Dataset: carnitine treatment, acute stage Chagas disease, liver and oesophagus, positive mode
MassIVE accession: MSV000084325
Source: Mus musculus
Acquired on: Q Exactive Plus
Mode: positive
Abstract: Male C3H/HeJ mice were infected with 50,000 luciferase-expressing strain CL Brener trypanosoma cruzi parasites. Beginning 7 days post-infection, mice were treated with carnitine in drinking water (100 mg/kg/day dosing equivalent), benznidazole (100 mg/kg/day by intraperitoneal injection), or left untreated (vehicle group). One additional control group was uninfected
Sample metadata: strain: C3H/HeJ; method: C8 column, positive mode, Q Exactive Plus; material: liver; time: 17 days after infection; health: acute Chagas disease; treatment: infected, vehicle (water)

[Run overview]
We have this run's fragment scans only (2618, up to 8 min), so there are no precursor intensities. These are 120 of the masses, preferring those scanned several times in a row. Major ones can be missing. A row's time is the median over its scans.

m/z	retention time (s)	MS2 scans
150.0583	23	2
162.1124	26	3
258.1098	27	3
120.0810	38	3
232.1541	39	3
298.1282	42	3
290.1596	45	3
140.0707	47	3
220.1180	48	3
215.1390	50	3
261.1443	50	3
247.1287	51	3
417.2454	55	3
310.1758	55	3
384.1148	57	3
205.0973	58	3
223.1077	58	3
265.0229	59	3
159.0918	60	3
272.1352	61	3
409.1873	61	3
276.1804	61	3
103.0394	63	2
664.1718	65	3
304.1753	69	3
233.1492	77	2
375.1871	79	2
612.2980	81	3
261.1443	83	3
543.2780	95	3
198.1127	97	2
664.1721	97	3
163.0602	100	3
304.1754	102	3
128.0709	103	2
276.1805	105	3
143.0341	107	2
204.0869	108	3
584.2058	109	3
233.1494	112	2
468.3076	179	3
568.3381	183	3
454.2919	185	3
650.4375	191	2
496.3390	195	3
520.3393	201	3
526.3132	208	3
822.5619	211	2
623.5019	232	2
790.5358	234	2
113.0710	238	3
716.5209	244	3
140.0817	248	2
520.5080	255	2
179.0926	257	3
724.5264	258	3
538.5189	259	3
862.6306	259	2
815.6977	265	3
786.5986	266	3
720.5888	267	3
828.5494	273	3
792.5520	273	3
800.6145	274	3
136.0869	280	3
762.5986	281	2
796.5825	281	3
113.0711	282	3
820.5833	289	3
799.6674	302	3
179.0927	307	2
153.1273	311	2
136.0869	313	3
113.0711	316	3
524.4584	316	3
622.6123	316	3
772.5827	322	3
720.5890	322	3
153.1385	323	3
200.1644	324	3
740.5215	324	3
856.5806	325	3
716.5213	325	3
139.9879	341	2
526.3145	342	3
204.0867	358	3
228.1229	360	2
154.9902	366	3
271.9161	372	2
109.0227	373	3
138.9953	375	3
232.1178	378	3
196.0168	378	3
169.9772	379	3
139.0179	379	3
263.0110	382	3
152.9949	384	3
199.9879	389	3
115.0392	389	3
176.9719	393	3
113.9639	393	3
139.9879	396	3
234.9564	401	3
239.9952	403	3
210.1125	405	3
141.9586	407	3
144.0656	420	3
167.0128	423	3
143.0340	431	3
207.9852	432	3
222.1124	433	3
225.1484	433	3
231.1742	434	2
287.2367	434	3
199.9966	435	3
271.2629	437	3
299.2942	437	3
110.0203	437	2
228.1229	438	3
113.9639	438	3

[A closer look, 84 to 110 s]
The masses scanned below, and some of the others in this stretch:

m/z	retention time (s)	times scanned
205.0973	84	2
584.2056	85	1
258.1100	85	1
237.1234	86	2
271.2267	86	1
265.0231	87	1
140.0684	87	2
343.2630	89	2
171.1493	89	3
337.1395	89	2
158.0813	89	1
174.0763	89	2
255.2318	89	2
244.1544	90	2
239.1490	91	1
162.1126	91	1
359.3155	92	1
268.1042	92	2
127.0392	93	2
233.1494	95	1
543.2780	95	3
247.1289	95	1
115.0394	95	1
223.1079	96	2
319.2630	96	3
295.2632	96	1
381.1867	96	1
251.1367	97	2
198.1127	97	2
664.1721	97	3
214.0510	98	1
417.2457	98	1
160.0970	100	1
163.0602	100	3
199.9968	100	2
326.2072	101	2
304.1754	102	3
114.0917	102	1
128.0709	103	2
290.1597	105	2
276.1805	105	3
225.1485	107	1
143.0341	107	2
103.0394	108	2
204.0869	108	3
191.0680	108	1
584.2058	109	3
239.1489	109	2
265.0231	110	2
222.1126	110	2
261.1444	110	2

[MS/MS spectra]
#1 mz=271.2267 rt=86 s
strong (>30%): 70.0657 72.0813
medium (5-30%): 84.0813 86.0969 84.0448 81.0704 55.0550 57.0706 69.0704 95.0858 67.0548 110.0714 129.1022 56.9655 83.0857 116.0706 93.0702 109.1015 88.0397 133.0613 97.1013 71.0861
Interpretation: Small ions: 109.1015 C8H13+, 97.1013 C7H13+, 95.0858 C7H11+, 83.0857 C6H11+, 81.0704 C6H9+, 71.0861 C5H11+, 70.0657 C4H8N+, 69.0704 C5H9+, 67.0548 C5H7+, 57.0706 C4H9+, 55.0550 C4H7+. Possible markers: 70.0657 (proline immonium).

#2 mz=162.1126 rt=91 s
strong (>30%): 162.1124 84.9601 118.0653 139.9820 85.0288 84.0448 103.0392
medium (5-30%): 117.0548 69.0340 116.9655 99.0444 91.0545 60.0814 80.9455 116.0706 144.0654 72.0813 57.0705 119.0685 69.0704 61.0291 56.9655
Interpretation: Tentative composition C7H16NO3+.
Peak formulas, by exact mass: 162.1124 = precursor; 117.0548 = C5H9O3+ loss of C2H7N; 116.0706 = C5H10NO2+ loss of C2H6O; 103.0392 = C4H7O3+ loss of C3H9N; 99.0444 = C5H7O2+; 91.0545 = C7H7+; 85.0288 = C4H5O2+; 84.0448 = C4H6NO+; 72.0813 = C4H10N+ loss of C3H6O3; 69.0704 = C5H9+ loss of C2H7NO3; 69.0340 = C4H5O+; 61.0291 = C2H5O2+ loss of C5H11NO; 60.0814 = C3H10N+ loss of C4H6O3; 57.0705 = C4H9+ loss of C3H7NO3

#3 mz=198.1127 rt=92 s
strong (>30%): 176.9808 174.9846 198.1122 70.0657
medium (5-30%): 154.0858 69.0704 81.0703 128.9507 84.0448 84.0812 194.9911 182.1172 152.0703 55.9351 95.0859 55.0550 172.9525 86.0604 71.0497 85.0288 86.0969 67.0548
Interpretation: Composition C10H16NO3+; not identified further.
Peak formulas, by exact mass: 198.1122 = precursor; 154.0858 = C8H12NO2+ loss of C2H4O; 152.0703 = C8H10NO2+ loss of C2H6O; 95.0859 = C7H11+ loss of C3H5NO3; 86.0969 = C5H12N+ loss of C5H4O3; 86.0604 = C4H8NO+ loss of C6H8O2; 85.0288 = C4H5O2+ loss of C6H11NO; 84.0812 = C5H10N+ loss of C5H6O3; 84.0448 = C4H6NO+ loss of C6H10O2; 81.0703 = C6H9+ loss of C4H7NO3; 71.0497 = C4H7O+ loss of C6H9NO2; 70.0657 = C4H8N+ loss of C6H8O3; 69.0704 = C5H9+ loss of C5H7NO3; 67.0548 = C5H7+ loss of C5H9NO3; 55.0550 = C4H7+ loss of C6H9NO3
Candidates for C10H12O3 [M+NH4]+, with the chance of each: Coniferyl alcohol, COc1cc(C=CCO)ccc1O: 11%; other: 89%

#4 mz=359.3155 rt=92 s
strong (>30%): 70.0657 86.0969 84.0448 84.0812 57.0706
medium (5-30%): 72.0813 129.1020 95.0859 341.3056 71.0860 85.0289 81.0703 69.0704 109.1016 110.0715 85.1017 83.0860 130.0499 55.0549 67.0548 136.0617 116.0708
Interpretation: Mass differences fit H2O to 341.3056. Small ions: 130.0499 C5H8NO3+, 116.0708 C5H10NO2+, 109.1016 C8H13+, 95.0859 C7H11+, 86.0969 C5H12N+, 85.1017 C6H13+, 85.0289 C4H5O2+, 84.0812 C5H10N+, 84.0448 C4H6NO+, 83.0860 C6H11+, 81.0703 C6H9+, 72.0813 C4H10N+, 71.0860 C5H11+, 70.0657 C4H8N+, 69.0704 C5H9+, 67.0548 C5H7+, 57.0706 C4H9+, 55.0549 C4H7+. Possible markers: 86.0969 (leucine or isoleucine immonium), 84.0812 (lysine or pipecolate immonium), 84.0448 (glutamate or glutamine fragment).

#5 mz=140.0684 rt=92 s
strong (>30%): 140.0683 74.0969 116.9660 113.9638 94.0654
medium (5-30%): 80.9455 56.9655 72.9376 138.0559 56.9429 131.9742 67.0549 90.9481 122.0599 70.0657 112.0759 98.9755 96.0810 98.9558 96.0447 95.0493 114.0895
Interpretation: Reads as inorganic or metal-containing ion. A better scan would help confirm this.

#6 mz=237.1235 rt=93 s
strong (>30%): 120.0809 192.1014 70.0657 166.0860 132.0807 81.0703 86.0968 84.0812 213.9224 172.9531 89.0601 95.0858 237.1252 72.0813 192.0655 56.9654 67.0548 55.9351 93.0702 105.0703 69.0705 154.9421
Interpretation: Tentative composition C12H17N2O3+.
Peak formulas, by exact mass: 237.1252 = precursor; 192.1014 = C11H14NO2+ loss of CH3NO; 192.0655 = C10H10NO3+ loss of C2H7N; 166.0860 = C9H12NO2+ loss of C3H5NO; 132.0807 = C9H10N+ loss of C3H7NO3; 120.0809 = C8H10N+ loss of C4H7NO3; 105.0703 = C8H9+ loss of C4H8N2O3; 95.0858 = C7H11+ loss of C5H6N2O3; 93.0702 = C7H9+ loss of C5H8N2O3; 86.0968 = C5H12N+ loss of C7H5NO3; 84.0812 = C5H10N+ loss of C7H7NO3; 81.0703 = C6H9+ loss of C6H8N2O3; 72.0813 = C4H10N+ loss of C8H7NO3; 70.0657 = C4H8N+ loss of C8H9NO3; 69.0705 = C5H9+ loss of C7H8N2O3; 67.0548 = C5H7+ loss of C7H10N2O3
Candidates for C12H16N2O3 [M+H]+, with the chance of each: Cyclobarbital, CCC1(C2=CCCCC2)C(=O)NC(=O)NC1=O: 38%; Hexobarbital, CN1C(=O)NC(=O)C(C)(C2=CCCCC2)C1=O: 11%; other: 51%

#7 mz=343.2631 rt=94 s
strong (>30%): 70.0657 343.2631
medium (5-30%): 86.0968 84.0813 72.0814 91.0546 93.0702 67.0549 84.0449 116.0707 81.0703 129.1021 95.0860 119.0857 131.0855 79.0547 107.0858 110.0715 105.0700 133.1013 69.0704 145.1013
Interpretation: Small ions: 145.1013 C11H13+, 133.1013 C10H13+, 131.0855 C10H11+, 119.0857 C9H11+, 116.0707 C5H10NO2+, 107.0858 C8H11+, 105.0700 C8H9+, 95.0860 C7H11+, 93.0702 C7H9+, 91.0546 C7H7+, 86.0968 C5H12N+, 84.0813 C5H10N+, 84.0449 C4H6NO+, 81.0703 C6H9+, 79.0547 C6H7+, 72.0814 C4H10N+, 70.0657 C4H8N+, 69.0704 C5H9+, 67.0549 C5H7+. Possible markers: 91.0546 (benzyl or tropylium), 86.0968 (leucine or isoleucine immonium), 84.0813 (lysine or pipecolate immonium).

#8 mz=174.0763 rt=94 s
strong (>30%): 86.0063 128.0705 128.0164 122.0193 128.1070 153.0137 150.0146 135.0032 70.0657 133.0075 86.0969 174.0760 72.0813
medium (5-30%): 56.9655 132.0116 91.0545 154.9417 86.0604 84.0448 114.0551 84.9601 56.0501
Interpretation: Composition C7H12NO4+; not identified further. A better scan would help confirm this. Much of the strong signal is not assigned to this ion.

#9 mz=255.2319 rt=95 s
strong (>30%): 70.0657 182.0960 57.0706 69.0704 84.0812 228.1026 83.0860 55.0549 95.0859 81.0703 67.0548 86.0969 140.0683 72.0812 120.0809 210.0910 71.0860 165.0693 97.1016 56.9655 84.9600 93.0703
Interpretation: Small ions: 97.1016 C7H13+, 95.0859 C7H11+, 83.0860 C6H11+, 81.0703 C6H9+, 71.0860 C5H11+, 69.0704 C5H9+, 67.0548 C5H7+, 57.0706 C4H9+, 55.0549 C4H7+.

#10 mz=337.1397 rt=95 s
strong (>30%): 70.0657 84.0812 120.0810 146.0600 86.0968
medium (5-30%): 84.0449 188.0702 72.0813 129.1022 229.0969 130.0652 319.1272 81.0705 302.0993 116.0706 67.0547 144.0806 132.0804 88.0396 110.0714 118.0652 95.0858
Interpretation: Small ions: 144.0806 C10H10N+, 132.0804 C9H10N+, 130.0652 C9H8N+, 120.0810 C8H10N+, 118.0652 C8H8N+, 116.0706 C5H10NO2+, 110.0714 C5H8N3+, 95.0858 C7H11+, 88.0396 C3H6NO2+, 86.0968 C5H12N+, 84.0812 C5H10N+, 84.0449 C4H6NO+, 81.0705 C6H9+, 72.0813 C4H10N+, 70.0657 C4H8N+, 67.0547 C5H7+. Possible markers: 130.0652 (indole methylene), 120.0810 (phenylalanine immonium), 86.0968 (leucine or isoleucine immonium). Formula candidates: C16H21N2O6+ 0.48; C17H17N6O2+ 0.27.

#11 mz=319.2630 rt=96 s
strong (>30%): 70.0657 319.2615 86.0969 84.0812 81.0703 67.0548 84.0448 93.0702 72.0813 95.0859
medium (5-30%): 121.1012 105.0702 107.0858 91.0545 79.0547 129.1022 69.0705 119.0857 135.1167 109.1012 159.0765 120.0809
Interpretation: Small ions: 135.1167 C10H15+, 121.1012 C9H13+, 119.0857 C9H11+, 109.1012 C8H13+, 107.0858 C8H11+, 105.0702 C8H9+, 95.0859 C7H11+, 93.0702 C7H9+, 91.0545 C7H7+, 86.0969 C5H12N+, 84.0812 C5H10N+, 84.0448 C4H6NO+, 81.0703 C6H9+, 79.0547 C6H7+, 72.0813 C4H10N+, 70.0657 C4H8N+, 69.0705 C5H9+, 67.0548 C5H7+. Possible markers: 91.0545 (benzyl or tropylium), 86.0969 (leucine or isoleucine immonium), 84.0812 (lysine or pipecolate immonium).

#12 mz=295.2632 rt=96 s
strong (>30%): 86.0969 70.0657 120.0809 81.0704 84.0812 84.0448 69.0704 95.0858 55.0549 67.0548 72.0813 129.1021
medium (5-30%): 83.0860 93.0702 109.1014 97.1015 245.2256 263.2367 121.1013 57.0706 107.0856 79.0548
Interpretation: Mass differences fit CH4O to 263.2367. Small ions: 121.1013 C9H13+, 109.1014 C8H13+, 107.0856 C8H11+, 97.1015 C7H13+, 95.0858 C7H11+, 93.0702 C7H9+, 86.0969 C5H12N+, 84.0812 C5H10N+, 84.0448 C4H6NO+, 83.0860 C6H11+, 81.0704 C6H9+, 79.0548 C6H7+, 72.0813 C4H10N+, 70.0657 C4H8N+, 69.0704 C5H9+, 67.0548 C5H7+, 57.0706 C4H9+, 55.0549 C4H7+. Possible markers: 86.0969 (leucine or isoleucine immonium), 84.0812 (lysine or pipecolate immonium), 84.0448 (glutamate or glutamine fragment).

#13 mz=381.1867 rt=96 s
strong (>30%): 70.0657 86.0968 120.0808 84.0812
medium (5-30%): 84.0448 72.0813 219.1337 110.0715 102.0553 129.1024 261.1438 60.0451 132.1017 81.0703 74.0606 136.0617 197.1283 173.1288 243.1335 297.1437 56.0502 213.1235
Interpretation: Mass differences fit C6H10O5 to 219.1337. Small ions: 120.0808 C8H10N+, 102.0553 C4H8NO2+, 86.0968 C5H12N+, 84.0812 C5H10N+, 84.0448 C4H6NO+, 81.0703 C6H9+, 74.0606 C3H8NO+, 72.0813 C4H10N+, 70.0657 C4H8N+, 60.0451 C2H6NO+, 56.0502 C3H6N+. Possible markers: 120.0808 (phenylalanine immonium), 86.0968 (leucine or isoleucine immonium), 84.0812 (lysine or pipecolate immonium). Formula candidates: C15H29N2O9+ 0.28.

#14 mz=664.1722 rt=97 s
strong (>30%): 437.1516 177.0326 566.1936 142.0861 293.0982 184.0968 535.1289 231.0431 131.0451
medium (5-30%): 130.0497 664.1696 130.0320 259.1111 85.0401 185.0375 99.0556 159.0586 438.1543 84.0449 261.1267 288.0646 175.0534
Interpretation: Mass differences fit C5H7NO3 to 535.1289. Small ions: 130.0497 C5H8NO3+, 99.0556 C4H7N2O+, 85.0401 C3H5N2O+, 84.0449 C4H6NO+. Possible markers: 84.0449 (glutamate or glutamine fragment).

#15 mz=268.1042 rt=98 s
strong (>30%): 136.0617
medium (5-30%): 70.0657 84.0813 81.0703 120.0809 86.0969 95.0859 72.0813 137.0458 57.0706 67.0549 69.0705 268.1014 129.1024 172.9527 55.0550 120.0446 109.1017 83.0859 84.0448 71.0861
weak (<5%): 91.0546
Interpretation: Tentatively Adenosine, Nc1ncnc2c1ncn2C1OC(CO)C(O)C1O or a related isomer (C10H13N5O4, [M+H]+).
Peak formulas, by exact mass: 268.1014 = precursor; 137.0458 = C5H5N4O+ loss of C5H9NO3; 136.0617 = C5H6N5+ loss of C5H8O4; 120.0809 = C8H10N+ loss of C2H4N4O4; 120.0446 = C7H6NO+ loss of C3H8N4O3; 95.0859 = C7H11+ loss of C3H3N5O4; 91.0546 = C7H7+ loss of C3H7N5O4; 84.0813 = C5H10N+ loss of C5H4N4O4; 84.0448 = C4H6NO+ loss of C6H8N4O3; 83.0859 = C6H11+ loss of C4H3N5O4; 81.0703 = C6H9+ loss of C4H5N5O4; 72.0813 = C4H10N+ loss of C6H4N4O4; 71.0861 = C5H11+ loss of C5H3N5O4; 70.0657 = C4H8N+ loss of C6H6N4O4; 69.0705 = C5H9+ loss of C5H5N5O4; 67.0549 = C5H7+; 57.0706 = C4H9+; 55.0550 = C4H7+
Candidates for C10H13N5O4 [M+H]+, with the chance of each: Adenosine, Nc1ncnc2c1ncn2C1OC(CO)C(O)C1O: 28%; 2-(hydroxymethyl)-5-(2-imino-1H-purin-9-yl)oxolane-3,4-diol, N=c1nc2c(c[nH]1)ncn2C1OC(CO)C(O)C1O: 8%; other: 64%

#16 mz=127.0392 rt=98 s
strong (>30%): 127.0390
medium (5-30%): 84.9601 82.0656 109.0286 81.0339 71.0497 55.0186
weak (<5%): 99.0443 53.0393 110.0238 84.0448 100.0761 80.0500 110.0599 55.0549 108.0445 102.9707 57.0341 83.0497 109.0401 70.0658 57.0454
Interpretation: Composition C6H7O3+; not identified further.

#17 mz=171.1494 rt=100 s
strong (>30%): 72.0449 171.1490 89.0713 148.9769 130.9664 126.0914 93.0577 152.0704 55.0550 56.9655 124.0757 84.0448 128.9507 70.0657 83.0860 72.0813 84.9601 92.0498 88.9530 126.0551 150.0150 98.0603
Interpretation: Tentative composition C9H19N2O+.

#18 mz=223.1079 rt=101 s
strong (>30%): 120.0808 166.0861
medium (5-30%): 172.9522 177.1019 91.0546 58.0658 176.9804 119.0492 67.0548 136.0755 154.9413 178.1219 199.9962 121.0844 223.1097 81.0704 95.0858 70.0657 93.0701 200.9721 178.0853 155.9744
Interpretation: Tentatively Glycyl-phenylalanine, NCC(=O)NC(Cc1ccccc1)C(=O)O or a related isomer (C11H14N2O3, [M+H]+).
Peak formulas, by exact mass: 223.1097 = precursor; 177.1019 = C10H13N2O+ loss of CH2O2; 166.0861 = C9H12NO2+ loss of C2H3NO; 136.0755 = C8H10NO+ loss of C3H5NO2; 120.0808 = C8H10N+ loss of C3H5NO3; 119.0492 = C8H7O+ loss of C3H8N2O2; 95.0858 = C7H11+ loss of C4H4N2O3; 93.0701 = C7H9+ loss of C4H6N2O3; 91.0546 = C7H7+ loss of C4H8N2O3; 81.0704 = C6H9+ loss of C5H6N2O3; 70.0657 = C4H8N+ loss of C7H7NO3; 67.0548 = C5H7+ loss of C6H8N2O3; 58.0658 = C3H8N+ loss of C8H7NO3

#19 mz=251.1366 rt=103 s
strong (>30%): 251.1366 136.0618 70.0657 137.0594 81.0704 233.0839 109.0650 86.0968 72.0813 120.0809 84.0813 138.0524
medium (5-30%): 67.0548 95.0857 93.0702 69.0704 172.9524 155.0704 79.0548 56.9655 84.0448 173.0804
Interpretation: Tentative composition C11H20N2NaO3+. This ion alone may not settle the call.
Peak formulas, by exact mass: 251.1366 = precursor; 155.0704 = C8H11O3+ loss of C3H9N2Na; 138.0524 = C5H9NNaO2+ loss of C6H11NO; 137.0594 = C8H9O2+; 120.0809 = C8H10N+; 109.0650 = C7H9O+ loss of C4H11N2NaO2; 95.0857 = C7H11+ loss of C4H9N2NaO3; 93.0702 = C7H9+ loss of C4H11N2NaO3; 86.0968 = C5H12N+ loss of C6H8NNaO3; 84.0813 = C5H10N+ loss of C6H10NNaO3; 84.0448 = C4H6NO+ loss of C7H14NNaO2; 81.0704 = C6H9+ loss of C5H11N2NaO3; 79.0548 = C6H7+ loss of C5H13N2NaO3; 72.0813 = C4H10N+ loss of C7H10NNaO3; 70.0657 = C4H8N+ loss of C7H12NNaO3; 69.0704 = C5H9+ loss of C6H11N2NaO3; 67.0548 = C5H7+ loss of C6H13N2NaO3

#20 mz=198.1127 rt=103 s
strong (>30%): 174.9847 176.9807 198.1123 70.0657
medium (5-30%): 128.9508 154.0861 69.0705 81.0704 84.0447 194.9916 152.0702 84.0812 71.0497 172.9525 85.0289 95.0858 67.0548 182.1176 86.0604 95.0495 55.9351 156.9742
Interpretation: Composition C10H16NO3+; not identified further.

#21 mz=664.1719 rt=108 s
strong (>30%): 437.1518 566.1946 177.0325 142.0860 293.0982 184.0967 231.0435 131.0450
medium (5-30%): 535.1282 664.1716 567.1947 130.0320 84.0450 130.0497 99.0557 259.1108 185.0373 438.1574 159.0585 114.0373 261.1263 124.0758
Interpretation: Mass differences fit H3PO4 to 566.1946. Small ions: 130.0497 C5H8NO3+, 99.0557 C4H7N2O+, 84.0450 C4H6NO+. Possible markers: 84.0450 (glutamate or glutamine fragment).

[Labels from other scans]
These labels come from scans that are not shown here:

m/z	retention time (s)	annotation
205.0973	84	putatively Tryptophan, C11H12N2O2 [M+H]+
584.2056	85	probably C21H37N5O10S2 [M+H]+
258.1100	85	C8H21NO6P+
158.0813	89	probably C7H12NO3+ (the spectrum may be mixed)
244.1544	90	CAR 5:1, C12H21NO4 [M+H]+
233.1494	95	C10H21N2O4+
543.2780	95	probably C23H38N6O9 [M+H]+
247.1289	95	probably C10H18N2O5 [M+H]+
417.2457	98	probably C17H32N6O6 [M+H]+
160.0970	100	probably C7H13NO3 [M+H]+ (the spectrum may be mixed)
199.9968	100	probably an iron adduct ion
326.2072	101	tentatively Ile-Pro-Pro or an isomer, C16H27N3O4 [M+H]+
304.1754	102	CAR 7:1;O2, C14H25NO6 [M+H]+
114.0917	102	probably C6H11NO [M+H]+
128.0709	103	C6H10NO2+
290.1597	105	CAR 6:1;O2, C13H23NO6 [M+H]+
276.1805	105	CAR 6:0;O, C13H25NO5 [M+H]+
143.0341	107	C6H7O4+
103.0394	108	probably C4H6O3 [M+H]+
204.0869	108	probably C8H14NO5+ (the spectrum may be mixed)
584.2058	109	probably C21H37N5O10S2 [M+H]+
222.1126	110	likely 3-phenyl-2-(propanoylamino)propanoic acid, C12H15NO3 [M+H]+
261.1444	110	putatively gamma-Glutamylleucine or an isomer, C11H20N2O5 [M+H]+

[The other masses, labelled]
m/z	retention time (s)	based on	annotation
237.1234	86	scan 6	tentatively C12H17N2O3+
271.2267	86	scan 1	unlabelled
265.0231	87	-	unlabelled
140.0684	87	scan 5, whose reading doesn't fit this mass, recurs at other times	unlabelled (perhaps background, or a peak's tail)
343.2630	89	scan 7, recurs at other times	unlabelled (perhaps background, or a peak's tail)
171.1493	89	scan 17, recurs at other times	tentatively C9H19N2O+ (perhaps background, or a peak's tail)
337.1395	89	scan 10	unlabelled
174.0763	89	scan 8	probably C7H12NO4+ (the spectrum may be mixed)
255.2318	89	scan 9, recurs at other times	unlabelled (perhaps background, or a peak's tail)
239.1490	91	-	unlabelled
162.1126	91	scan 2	tentatively C7H16NO3+
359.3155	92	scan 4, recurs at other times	unlabelled (perhaps background, or a peak's tail)
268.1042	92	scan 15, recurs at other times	tentatively Adenosine or an isomer, C10H13N5O4 [M+H]+ (perhaps background, or a peak's tail)
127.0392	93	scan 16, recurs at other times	probably C6H7O3+ (perhaps background, or a peak's tail)
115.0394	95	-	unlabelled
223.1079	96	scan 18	tentatively Glycyl-phenylalanine or an isomer, C11H14N2O3 [M+H]+
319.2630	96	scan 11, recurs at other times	unlabelled (perhaps background, or a peak's tail)
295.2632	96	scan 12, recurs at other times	unlabelled (perhaps background, or a peak's tail)
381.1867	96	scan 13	unlabelled
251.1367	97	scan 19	tentatively C11H20N2NaO3+
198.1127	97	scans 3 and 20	C10H16NO3+
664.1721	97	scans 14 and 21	unlabelled
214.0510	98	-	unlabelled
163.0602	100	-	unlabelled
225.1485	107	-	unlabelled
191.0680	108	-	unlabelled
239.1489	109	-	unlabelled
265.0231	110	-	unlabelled